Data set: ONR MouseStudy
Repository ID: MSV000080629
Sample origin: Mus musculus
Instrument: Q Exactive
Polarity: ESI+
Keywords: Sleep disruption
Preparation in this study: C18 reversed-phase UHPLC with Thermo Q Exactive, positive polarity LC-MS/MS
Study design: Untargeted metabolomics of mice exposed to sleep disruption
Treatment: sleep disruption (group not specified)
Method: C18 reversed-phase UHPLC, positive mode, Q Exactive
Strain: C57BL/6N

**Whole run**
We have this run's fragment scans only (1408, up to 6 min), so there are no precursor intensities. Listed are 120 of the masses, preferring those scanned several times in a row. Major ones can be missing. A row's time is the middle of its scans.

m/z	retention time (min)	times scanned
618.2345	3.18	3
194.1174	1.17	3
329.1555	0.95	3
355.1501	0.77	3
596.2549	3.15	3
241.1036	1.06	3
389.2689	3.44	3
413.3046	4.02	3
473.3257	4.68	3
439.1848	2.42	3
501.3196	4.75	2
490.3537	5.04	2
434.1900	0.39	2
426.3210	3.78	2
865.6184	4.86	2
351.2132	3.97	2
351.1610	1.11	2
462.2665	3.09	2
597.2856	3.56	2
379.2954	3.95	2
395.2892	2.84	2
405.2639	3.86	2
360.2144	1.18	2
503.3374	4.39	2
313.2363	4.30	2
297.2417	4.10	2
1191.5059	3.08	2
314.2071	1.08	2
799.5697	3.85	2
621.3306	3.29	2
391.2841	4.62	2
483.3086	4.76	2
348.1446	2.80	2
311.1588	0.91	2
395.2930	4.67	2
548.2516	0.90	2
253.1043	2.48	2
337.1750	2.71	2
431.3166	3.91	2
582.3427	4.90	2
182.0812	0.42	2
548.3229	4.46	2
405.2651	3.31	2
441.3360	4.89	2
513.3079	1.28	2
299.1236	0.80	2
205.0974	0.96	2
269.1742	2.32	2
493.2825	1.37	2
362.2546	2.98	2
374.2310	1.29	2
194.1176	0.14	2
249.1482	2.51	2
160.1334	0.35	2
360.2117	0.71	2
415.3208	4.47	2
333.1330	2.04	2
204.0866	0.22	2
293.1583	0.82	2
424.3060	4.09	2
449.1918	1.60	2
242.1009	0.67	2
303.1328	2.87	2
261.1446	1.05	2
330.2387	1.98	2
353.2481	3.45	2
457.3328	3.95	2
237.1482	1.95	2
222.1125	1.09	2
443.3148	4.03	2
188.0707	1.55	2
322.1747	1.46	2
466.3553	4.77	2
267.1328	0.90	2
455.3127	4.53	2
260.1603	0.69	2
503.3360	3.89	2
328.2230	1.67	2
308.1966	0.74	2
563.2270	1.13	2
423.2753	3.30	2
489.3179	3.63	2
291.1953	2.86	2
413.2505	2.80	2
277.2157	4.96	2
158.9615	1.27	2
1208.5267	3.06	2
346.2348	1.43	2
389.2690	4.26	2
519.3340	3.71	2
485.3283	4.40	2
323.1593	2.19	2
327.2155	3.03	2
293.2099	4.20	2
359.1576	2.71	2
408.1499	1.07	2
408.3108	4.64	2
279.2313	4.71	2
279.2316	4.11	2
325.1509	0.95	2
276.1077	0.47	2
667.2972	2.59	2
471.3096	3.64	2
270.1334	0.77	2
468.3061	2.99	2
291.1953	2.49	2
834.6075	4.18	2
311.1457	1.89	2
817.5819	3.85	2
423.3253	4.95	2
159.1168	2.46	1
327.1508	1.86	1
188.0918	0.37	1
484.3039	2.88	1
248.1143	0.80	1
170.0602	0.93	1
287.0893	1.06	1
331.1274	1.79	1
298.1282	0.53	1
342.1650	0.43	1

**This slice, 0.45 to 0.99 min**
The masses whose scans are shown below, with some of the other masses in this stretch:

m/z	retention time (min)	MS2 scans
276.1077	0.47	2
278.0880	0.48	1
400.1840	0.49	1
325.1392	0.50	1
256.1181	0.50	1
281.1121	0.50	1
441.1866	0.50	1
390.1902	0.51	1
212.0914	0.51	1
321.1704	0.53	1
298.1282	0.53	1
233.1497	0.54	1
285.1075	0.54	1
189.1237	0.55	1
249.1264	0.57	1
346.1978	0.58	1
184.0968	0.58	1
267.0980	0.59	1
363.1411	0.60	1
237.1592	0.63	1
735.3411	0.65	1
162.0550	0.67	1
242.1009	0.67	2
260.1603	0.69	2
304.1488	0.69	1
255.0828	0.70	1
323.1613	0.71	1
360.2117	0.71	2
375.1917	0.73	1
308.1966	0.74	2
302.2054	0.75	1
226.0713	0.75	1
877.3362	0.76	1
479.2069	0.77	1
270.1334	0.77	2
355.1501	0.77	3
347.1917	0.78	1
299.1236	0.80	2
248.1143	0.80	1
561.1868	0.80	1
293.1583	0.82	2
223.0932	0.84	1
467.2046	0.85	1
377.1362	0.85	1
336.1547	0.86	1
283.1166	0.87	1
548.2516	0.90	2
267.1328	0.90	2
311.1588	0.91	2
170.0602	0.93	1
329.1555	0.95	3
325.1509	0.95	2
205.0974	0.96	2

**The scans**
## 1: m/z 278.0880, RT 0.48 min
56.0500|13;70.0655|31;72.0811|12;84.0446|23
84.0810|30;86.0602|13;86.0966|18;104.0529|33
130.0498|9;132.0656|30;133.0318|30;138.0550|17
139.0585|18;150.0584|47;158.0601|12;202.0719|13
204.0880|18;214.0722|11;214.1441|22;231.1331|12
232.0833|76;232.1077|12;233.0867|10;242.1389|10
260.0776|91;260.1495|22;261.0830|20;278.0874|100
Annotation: Formula candidates: C11H20NO3S2+, score 0.21. Neutral losses: H2O to 260.0776, CH2O2 to 232.0833, CH2O2 + H2O to 214.0722, C2H2O3 to 204.0880. Small ions: 132.0656 C5H10NO3+, 130.0498 C5H8NO3+, 86.0966 C5H12N+, 86.0602 C4H8NO+, 84.0810 C5H10N+, 84.0446 C4H6NO+, 72.0811 C4H10N+, 70.0655 C4H8N+, 56.0500 C3H6N+. Possible markers: 86.0966 (leucine or isoleucine immonium), 84.0810 (lysine or pipecolate immonium), 84.0446 (glutamate or glutamine fragment).

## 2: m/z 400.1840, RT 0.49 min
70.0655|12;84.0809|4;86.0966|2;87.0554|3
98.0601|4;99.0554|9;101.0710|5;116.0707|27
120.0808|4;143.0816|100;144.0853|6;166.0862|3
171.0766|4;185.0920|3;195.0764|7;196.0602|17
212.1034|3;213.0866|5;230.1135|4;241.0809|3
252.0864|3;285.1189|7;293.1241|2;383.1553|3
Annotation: Formula candidates: C16H26N5O7+, score 0.17; C21H26N3O5+, score 0.17. Small ions: 143.0816 C6H11N2O2+, 116.0707 C5H10NO2+, 99.0554 C4H7N2O+, 70.0655 C4H8N+.

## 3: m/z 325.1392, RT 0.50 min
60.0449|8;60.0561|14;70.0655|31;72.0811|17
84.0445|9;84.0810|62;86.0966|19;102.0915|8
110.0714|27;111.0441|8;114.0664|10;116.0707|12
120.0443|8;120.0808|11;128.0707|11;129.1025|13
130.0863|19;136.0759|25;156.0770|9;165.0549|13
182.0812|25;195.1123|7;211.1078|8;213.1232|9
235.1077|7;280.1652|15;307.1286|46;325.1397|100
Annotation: Ion C15H21N2O6+, likely [M+H]+ of C15H20N2O6; structure open. This scan alone may not settle the call. Estimated probability 0.78.
Assigned peaks:
60.0449 C2H6NO+
70.0655 C4H8N+
72.0811 C4H10N+
84.0445 C4H6NO+
84.0810 C5H10N+
86.0966 C5H12N+
102.0915 C5H12NO+
111.0441 C6H7O2+
116.0707 C5H10NO2+
120.0443 C7H6NO+
120.0808 C8H10N+
128.0707 C6H10NO2+
129.1025 C6H13N2O+
130.0863 C6H12NO2+
136.0759 C8H10NO+
165.0549 C9H9O3+
182.0812 C9H12NO3+
195.1123 C10H15N2O2+
211.1078 C10H15N2O3+
213.1232 C10H17N2O3+
235.1077 C12H15N2O3+ (C3H6O3 lost)
307.1286 C15H19N2O5+ (H2O lost)
325.1397 C15H21N2O6+ precursor

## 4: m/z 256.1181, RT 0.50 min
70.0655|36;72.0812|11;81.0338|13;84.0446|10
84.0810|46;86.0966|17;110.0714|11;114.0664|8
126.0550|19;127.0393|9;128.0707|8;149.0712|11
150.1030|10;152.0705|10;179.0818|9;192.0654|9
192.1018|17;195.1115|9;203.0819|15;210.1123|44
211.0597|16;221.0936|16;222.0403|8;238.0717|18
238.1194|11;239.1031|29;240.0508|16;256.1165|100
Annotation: Ion formula probably C12H18NO5+. This scan alone may not settle the call. Estimated probability 0.79.
Assigned peaks:
70.0655 C4H8N+
72.0812 C4H10N+
81.0338 C5H5O+
84.0446 C4H6NO+
84.0810 C5H10N+
86.0966 C5H12N+
126.0550 C6H8NO2+
127.0393 C6H7O3+
128.0707 C6H10NO2+
150.1030 C10H14O+•
152.0705 C8H10NO2+
192.0654 C10H10NO3+
192.1018 C11H14NO2+ (CH2O2 + H2O lost)
210.1123 C11H16NO3+ (CH2O2 lost)
211.0597 C10H11O5+ (C2H7N lost)
256.1165 C12H18NO5+ precursor

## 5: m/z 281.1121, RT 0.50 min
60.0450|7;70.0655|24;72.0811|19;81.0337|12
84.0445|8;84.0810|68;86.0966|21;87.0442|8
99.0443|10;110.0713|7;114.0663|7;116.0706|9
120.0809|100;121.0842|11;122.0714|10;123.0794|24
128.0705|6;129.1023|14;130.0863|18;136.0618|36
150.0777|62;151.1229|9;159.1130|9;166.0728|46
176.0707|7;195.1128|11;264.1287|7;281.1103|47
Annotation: [M+H]+ of C13H16N2O5; a weak lead is H-phe-asp-oh, NC(Cc1ccccc1)C(=O)NC(CC(=O)O)C(=O)O or something close to it. This scan alone may not settle the call. Estimated probability 0.60.
Assigned peaks:
60.0450 C2H6NO+
70.0655 C4H8N+
72.0811 C4H10N+
81.0337 C5H5O+
84.0445 C4H6NO+
84.0810 C5H10N+
86.0966 C5H12N+
87.0442 C4H7O2+
99.0443 C5H7O2+
116.0706 C5H10NO2+
120.0809 C8H10N+
128.0705 C6H10NO2+
129.1023 C6H13N2O+
130.0863 C6H12NO2+
151.1229 C9H15N2+
166.0728 C8H10N2O2+•
176.0707 C10H10NO2+
195.1128 C10H15N2O2+ (C3H2O3 lost)
281.1103 C13H17N2O5+ precursor

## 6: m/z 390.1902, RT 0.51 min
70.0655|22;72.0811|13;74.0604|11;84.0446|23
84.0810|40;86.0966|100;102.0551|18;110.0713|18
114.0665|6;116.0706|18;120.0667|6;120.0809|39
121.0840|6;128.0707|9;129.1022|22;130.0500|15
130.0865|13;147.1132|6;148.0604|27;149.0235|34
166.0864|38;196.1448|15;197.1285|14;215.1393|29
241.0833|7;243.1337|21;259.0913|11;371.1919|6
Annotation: Small ions: 130.0865 C6H12NO2+, 130.0500 C5H8NO3+, 120.0809 C8H10N+, 116.0706 C5H10NO2+, 102.0551 C4H8NO2+, 86.0966 C5H12N+, 84.0810 C5H10N+, 84.0446 C4H6NO+, 74.0604 C3H8NO+, 72.0811 C4H10N+, 70.0655 C4H8N+. Possible markers: 120.0809 (phenylalanine immonium), 86.0966 (leucine or isoleucine immonium), 84.0810 (lysine or pipecolate immonium).

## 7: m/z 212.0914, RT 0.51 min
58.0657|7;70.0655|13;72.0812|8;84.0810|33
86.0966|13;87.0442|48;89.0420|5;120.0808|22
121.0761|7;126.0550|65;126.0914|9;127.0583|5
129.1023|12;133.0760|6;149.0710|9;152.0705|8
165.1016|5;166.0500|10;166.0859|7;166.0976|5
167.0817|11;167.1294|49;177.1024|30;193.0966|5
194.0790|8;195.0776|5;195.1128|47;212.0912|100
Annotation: Ion C10H14NO4+, likely [M+H]+ of C10H13NO4; structure open. This scan alone may not settle the call. Estimated probability 0.72.
Assigned peaks:
58.0657 C3H8N+
70.0655 C4H8N+
72.0812 C4H10N+
84.0810 C5H10N+
87.0442 C4H7O2+
120.0808 C8H10N+ (C2H4O4 lost)
126.0550 C6H8NO2+ (C4H6O2 lost)
126.0914 C7H12NO+ (C3H2O3 lost)
152.0705 C8H10NO2+ (C2H4O2 lost)
166.0500 C8H8NO3+ (C2H6O lost)
166.0859 C9H12NO2+ (CH2O2 lost)
212.0912 C10H14NO4+ precursor

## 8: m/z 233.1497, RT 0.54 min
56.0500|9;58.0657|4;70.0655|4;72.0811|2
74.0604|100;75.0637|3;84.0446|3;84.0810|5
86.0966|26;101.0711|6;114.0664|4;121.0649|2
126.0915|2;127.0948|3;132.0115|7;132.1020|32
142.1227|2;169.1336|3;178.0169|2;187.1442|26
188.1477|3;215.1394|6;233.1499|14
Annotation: Ion C10H21N2O4+, likely [M+H]+ of C10H20N2O4; structure open. Estimated probability 0.97.
Assigned peaks:
56.0500 C3H6N+
70.0655 C4H8N+
74.0604 C3H8NO+
84.0810 C5H10N+
86.0966 C5H12N+
101.0711 C4H9N2O+
132.1020 C6H14NO2+
187.1442 C9H19N2O2+ (CH2O2 lost)
215.1394 C10H19N2O3+ (H2O lost)
233.1499 C10H21N2O4+ precursor

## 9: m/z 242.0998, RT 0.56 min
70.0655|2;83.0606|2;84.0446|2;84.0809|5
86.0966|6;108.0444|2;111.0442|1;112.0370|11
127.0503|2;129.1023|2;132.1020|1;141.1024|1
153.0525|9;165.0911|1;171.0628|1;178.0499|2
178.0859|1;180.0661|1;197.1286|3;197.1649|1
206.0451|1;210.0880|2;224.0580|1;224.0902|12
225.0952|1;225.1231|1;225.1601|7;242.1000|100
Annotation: [M+Na]+ of C9H17NO5, probably pantothenic acid, CC(C)(CO)C(O)C(=O)NCCC(=O)O. This scan alone may not settle the call. Estimated probability 0.74.
Assigned peaks:
70.0655 C4H8N+
84.0446 C4H6NO+
84.0809 C5H10N+
86.0966 C5H12N+
108.0444 C6H6NO+
111.0442 C6H7O2+
112.0370 C3H7NNaO2+
132.1020 C6H14NO2+
153.0525 C6H10NaO3+ (C3H7NO2 lost)
171.0628 C6H12NaO4+ (C3H5NO lost)
224.0902 C9H15NNaO4+ (H2O lost)
242.1000 C9H17NNaO5+ precursor
Ranked candidates for C9H17NO5 [M+Na]+:
74% pantothenic acid, CC(C)(CO)C(O)C(=O)NCCC(=O)O
26% other

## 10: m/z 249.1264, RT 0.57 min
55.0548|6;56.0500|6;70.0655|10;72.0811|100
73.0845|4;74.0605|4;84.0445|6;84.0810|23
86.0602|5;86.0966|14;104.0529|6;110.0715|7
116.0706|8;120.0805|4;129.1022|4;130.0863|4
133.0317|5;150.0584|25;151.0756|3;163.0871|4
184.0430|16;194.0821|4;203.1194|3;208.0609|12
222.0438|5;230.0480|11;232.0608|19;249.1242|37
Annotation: [M+H]+ of C10H20N2O3S; a weak lead is CSCCC(NC(=O)C(N)C(C)C)C(=O)O or something close to it. This scan alone may not settle the call. Estimated probability 0.67.
Assigned peaks:
55.0548 C4H7+
56.0500 C3H6N+
70.0655 C4H8N+
72.0811 C4H10N+
84.0445 C4H6NO+
84.0810 C5H10N+
86.0602 C4H8NO+
86.0966 C5H12N+
104.0529 C4H10NS+
116.0706 C5H10NO2+
120.0805 C8H10N+
129.1022 C6H13N2O+
130.0863 C6H12NO2+
133.0317 C5H9O2S+
150.0584 C5H12NO2S+ (C5H9NO lost)
163.0871 C9H11N2O+
249.1242 C10H21N2O3S+ precursor

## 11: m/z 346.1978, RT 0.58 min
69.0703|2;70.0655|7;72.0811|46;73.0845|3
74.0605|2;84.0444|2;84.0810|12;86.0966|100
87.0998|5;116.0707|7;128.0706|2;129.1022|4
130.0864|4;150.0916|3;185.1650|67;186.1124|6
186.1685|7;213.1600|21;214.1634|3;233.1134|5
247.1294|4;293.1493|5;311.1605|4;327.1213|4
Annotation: Ion C15H28N3O6+, likely [M+H]+ of C15H27N3O6; structure open. Estimated probability 0.97.
Assigned peaks:
70.0655 C4H8N+
72.0811 C4H10N+
84.0810 C5H10N+
86.0966 C5H12N+
116.0707 C5H10NO2+
129.1022 C6H13N2O+
185.1650 C10H21N2O+
186.1124 C9H16NO3+
213.1600 C11H21N2O2+
233.1134 C9H17N2O5+
293.1493 C15H21N2O4+ (2 H2O + NH3 lost)
Ranked candidates for C15H27N3O6 [M+H]+:
11% Val-Leu-Asp, CC(C)CC(NC(=O)C(N)C(C)C)C(=O)NC(CC(=O)O)C(=O)O
5% Val-Ile-Asp, CCC(C)C(NC(=O)C(N)C(C)C)C(=O)NC(CC(=O)O)C(=O)O
3% Leu-Val-Asp, CC(C)CC(N)C(=O)NC(C(=O)NC(CC(=O)O)C(=O)O)C(C)C
81% other

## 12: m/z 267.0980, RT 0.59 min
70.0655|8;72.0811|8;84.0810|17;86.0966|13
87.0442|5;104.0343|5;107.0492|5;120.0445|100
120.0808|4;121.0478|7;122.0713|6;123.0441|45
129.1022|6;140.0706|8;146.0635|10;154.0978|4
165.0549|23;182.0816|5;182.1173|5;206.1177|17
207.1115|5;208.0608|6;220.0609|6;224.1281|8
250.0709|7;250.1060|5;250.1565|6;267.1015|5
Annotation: [M+H]+ of C12H14N2O5; a weak lead is Aminobenzoyl-glutamate, Nc1ccc(C(=O)NC(CCC(=O)O)C(=O)O)cc1 or something close to it. Estimated probability 0.58.
Assigned peaks:
70.0655 C4H8N+
72.0811 C4H10N+
84.0810 C5H10N+
87.0442 C4H7O2+
104.0343 C3H6NO3+
107.0492 C7H7O+
120.0445 C7H6NO+
120.0808 C8H10N+
123.0441 C7H7O2+
140.0706 C7H10NO2+
165.0549 C9H9O3+
182.0816 C9H12NO3+ (C3H3NO2 lost)
208.0608 C10H10NO4+ (C2H5NO lost)
220.0609 C11H10NO4+ (CH5NO lost)
250.0709 C12H12NO5+ (NH3 lost)
Ranked candidates for C12H14N2O5 [M+H]+:
43% Aminobenzoyl-glutamate, Nc1ccc(C(=O)NC(CCC(=O)O)C(=O)O)cc1
57% other

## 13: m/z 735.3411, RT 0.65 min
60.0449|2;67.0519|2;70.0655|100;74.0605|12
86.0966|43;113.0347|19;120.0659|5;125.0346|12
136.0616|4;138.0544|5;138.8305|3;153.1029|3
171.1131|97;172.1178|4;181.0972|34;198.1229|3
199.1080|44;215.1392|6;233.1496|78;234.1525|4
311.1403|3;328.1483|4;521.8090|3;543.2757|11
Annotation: Small ions: 125.0346 C5H5N2O2+, 86.0966 C5H12N+, 74.0605 C3H8NO+, 70.0655 C4H8N+. Possible markers: 86.0966 (leucine or isoleucine immonium), 70.0655 (proline immonium).

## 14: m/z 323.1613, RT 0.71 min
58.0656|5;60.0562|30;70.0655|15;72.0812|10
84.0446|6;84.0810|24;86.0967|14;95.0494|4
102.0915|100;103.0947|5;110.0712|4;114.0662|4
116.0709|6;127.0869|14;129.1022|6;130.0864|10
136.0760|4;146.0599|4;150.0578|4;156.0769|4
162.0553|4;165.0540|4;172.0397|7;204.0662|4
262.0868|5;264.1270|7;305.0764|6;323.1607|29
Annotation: Small ions: 127.0869 C6H11N2O+, 116.0709 C5H10NO2+, 86.0967 C5H12N+, 84.0810 C5H10N+, 84.0446 C4H6NO+, 72.0812 C4H10N+, 70.0655 C4H8N+. Possible markers: 84.0810 (lysine or pipecolate immonium).

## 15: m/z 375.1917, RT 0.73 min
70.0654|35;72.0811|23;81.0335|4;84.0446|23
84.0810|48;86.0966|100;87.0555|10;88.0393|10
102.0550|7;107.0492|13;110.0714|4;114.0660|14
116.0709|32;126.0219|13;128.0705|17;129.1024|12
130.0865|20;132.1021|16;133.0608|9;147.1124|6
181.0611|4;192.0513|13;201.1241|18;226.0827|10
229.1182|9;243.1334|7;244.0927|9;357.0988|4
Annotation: Formula candidates: C20H27N2O5+, score 0.78. The first would be C20H26N2O5 as [M+H]+. Under C20H27N2O5+: fragment formulas: 243.1334 C11H19N2O4+, 229.1182 C10H17N2O4+, 201.1241 C9H17N2O3+, 181.0611 C8H9N2O3+, 133.0608 C4H9N2O3+, 132.1021 C6H14NO2+, 130.0865 C6H12NO2+, 129.1024 C6H13N2O+, 128.0705 C6H10NO2+, 116.0709 C5H10NO2+, 107.0492 C7H7O+, 102.0550 C4H8NO2+, 88.0393 C3H6NO2+, 87.0555 C3H7N2O+, 86.0966 C5H12N+, 84.0810 C5H10N+, 84.0446 C4H6NO+, 81.0335 C5H5O+, 72.0811 C4H10N+, 70.0654 C4H8N+.

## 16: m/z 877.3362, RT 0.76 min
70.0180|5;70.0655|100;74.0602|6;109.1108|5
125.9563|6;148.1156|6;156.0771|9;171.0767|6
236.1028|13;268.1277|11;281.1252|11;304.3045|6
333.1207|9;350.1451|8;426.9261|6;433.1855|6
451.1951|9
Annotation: Small ions: 74.0602 C3H8NO+, 70.0655 C4H8N+. Possible markers: 70.0655 (proline immonium).

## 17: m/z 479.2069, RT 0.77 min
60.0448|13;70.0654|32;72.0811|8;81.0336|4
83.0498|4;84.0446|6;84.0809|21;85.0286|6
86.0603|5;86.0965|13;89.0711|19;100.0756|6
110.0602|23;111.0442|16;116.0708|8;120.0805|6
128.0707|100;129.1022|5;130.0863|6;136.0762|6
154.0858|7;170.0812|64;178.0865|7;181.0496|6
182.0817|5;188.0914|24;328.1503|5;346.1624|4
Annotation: Small ions: 136.0762 C8H10NO+, 120.0805 C8H10N+, 116.0708 C5H10NO2+, 89.0711 C3H9N2O+, 86.0965 C5H12N+, 86.0603 C4H8NO+, 85.0286 C4H5O2+, 84.0809 C5H10N+, 84.0446 C4H6NO+, 72.0811 C4H10N+, 70.0654 C4H8N+, 60.0448 C2H6NO+. Possible markers: 84.0809 (lysine or pipecolate immonium), 70.0654 (proline immonium).

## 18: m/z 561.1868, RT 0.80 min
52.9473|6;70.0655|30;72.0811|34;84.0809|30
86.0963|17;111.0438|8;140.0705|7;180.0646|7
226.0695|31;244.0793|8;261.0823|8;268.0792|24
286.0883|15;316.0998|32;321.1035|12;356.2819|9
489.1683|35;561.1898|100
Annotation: Formula candidates: C21H34N2NaO14+, score 0.14. Small ions: 86.0963 C5H12N+, 84.0809 C5H10N+, 72.0811 C4H10N+, 70.0655 C4H8N+. Possible markers: 86.0963 (leucine or isoleucine immonium), 84.0809 (lysine or pipecolate immonium), 70.0655 (proline immonium).

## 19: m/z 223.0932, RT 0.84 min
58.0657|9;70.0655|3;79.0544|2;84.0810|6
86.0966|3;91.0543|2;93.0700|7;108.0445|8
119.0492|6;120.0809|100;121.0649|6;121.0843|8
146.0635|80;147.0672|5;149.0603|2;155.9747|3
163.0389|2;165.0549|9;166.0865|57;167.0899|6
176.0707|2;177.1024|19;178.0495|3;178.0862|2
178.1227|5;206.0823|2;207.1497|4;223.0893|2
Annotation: Small ions: 93.0700 C7H9+, 58.0657 C3H8N+.

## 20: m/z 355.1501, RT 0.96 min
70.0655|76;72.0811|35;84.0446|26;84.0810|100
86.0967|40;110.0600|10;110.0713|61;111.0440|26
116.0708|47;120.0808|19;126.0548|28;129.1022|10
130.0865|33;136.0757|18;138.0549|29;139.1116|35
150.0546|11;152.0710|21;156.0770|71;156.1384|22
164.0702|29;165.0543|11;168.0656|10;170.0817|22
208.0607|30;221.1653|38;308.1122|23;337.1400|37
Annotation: Ion formula probably C16H23N2O7+. This scan alone may not settle the call. Estimated probability 0.68.
Assigned peaks:
70.0655 C4H8N+
72.0811 C4H10N+
84.0446 C4H6NO+
84.0810 C5H10N+
86.0967 C5H12N+
110.0600 C6H8NO+
111.0440 C6H7O2+
116.0708 C5H10NO2+
120.0808 C8H10N+
126.0548 C6H8NO2+
129.1022 C6H13N2O+
130.0865 C6H12NO2+
136.0757 C8H10NO+
138.0549 C7H8NO2+
139.1116 C9H15O+
150.0546 C8H8NO2+
152.0710 C8H10NO2+
156.1384 C9H18NO+
164.0702 C9H10NO2+
165.0543 C9H9O3+
168.0656 C8H10NO3+
170.0817 C8H12NO3+
208.0607 C10H10NO4+
221.1653 C13H21N2O+
308.1122 C15H18NO6+ (CH5NO lost)
337.1400 C16H21N2O6+ (H2O lost)

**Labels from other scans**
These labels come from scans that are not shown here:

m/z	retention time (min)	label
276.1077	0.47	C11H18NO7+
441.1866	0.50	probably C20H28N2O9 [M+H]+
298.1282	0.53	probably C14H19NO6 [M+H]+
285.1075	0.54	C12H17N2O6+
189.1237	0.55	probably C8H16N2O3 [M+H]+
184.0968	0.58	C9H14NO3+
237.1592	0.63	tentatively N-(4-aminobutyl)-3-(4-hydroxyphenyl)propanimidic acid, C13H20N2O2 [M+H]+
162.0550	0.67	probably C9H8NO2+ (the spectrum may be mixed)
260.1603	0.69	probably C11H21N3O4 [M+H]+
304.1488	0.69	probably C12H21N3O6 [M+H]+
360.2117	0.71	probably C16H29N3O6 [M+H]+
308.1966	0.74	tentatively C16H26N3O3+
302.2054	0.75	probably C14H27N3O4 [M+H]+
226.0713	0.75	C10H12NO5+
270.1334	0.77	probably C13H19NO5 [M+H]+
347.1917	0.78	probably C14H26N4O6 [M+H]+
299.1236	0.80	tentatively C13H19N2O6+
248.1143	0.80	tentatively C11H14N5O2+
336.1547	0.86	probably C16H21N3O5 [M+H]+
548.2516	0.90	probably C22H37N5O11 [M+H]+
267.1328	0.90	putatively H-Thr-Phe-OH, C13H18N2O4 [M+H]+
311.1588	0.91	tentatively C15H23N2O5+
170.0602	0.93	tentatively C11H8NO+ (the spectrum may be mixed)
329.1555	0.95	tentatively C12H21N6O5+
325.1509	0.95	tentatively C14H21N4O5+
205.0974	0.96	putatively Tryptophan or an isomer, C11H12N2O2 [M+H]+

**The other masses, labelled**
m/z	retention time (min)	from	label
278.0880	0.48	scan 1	unassigned
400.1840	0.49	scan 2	unassigned
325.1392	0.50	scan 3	probably C15H20N2O6 [M+H]+
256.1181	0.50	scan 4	tentatively C12H18NO5+
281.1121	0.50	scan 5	tentatively H-phe-asp-oh or an isomer, C13H16N2O5 [M+H]+
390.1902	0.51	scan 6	unassigned
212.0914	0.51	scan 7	probably C10H13NO4 [M+H]+
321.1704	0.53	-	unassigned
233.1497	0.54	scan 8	probably C10H20N2O4 [M+H]+
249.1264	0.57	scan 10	tentatively CSCCC(NC(=O)C(N)C(C)C)C(=O)O or an isomer, C10H20N2O3S [M+H]+
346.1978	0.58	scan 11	probably C15H27N3O6 [M+H]+
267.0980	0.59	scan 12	tentatively Aminobenzoyl-glutamate or an isomer, C12H14N2O5 [M+H]+
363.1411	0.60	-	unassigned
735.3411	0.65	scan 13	unassigned
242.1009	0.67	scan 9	likely pantothenic acid, C9H17NO5 [M+Na]+
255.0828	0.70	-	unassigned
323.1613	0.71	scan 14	unassigned
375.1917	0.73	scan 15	unassigned
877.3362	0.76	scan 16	unassigned
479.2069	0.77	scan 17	unassigned
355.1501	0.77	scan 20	tentatively C16H23N2O7+
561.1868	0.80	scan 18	unassigned
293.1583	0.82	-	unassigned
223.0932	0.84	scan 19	unassigned
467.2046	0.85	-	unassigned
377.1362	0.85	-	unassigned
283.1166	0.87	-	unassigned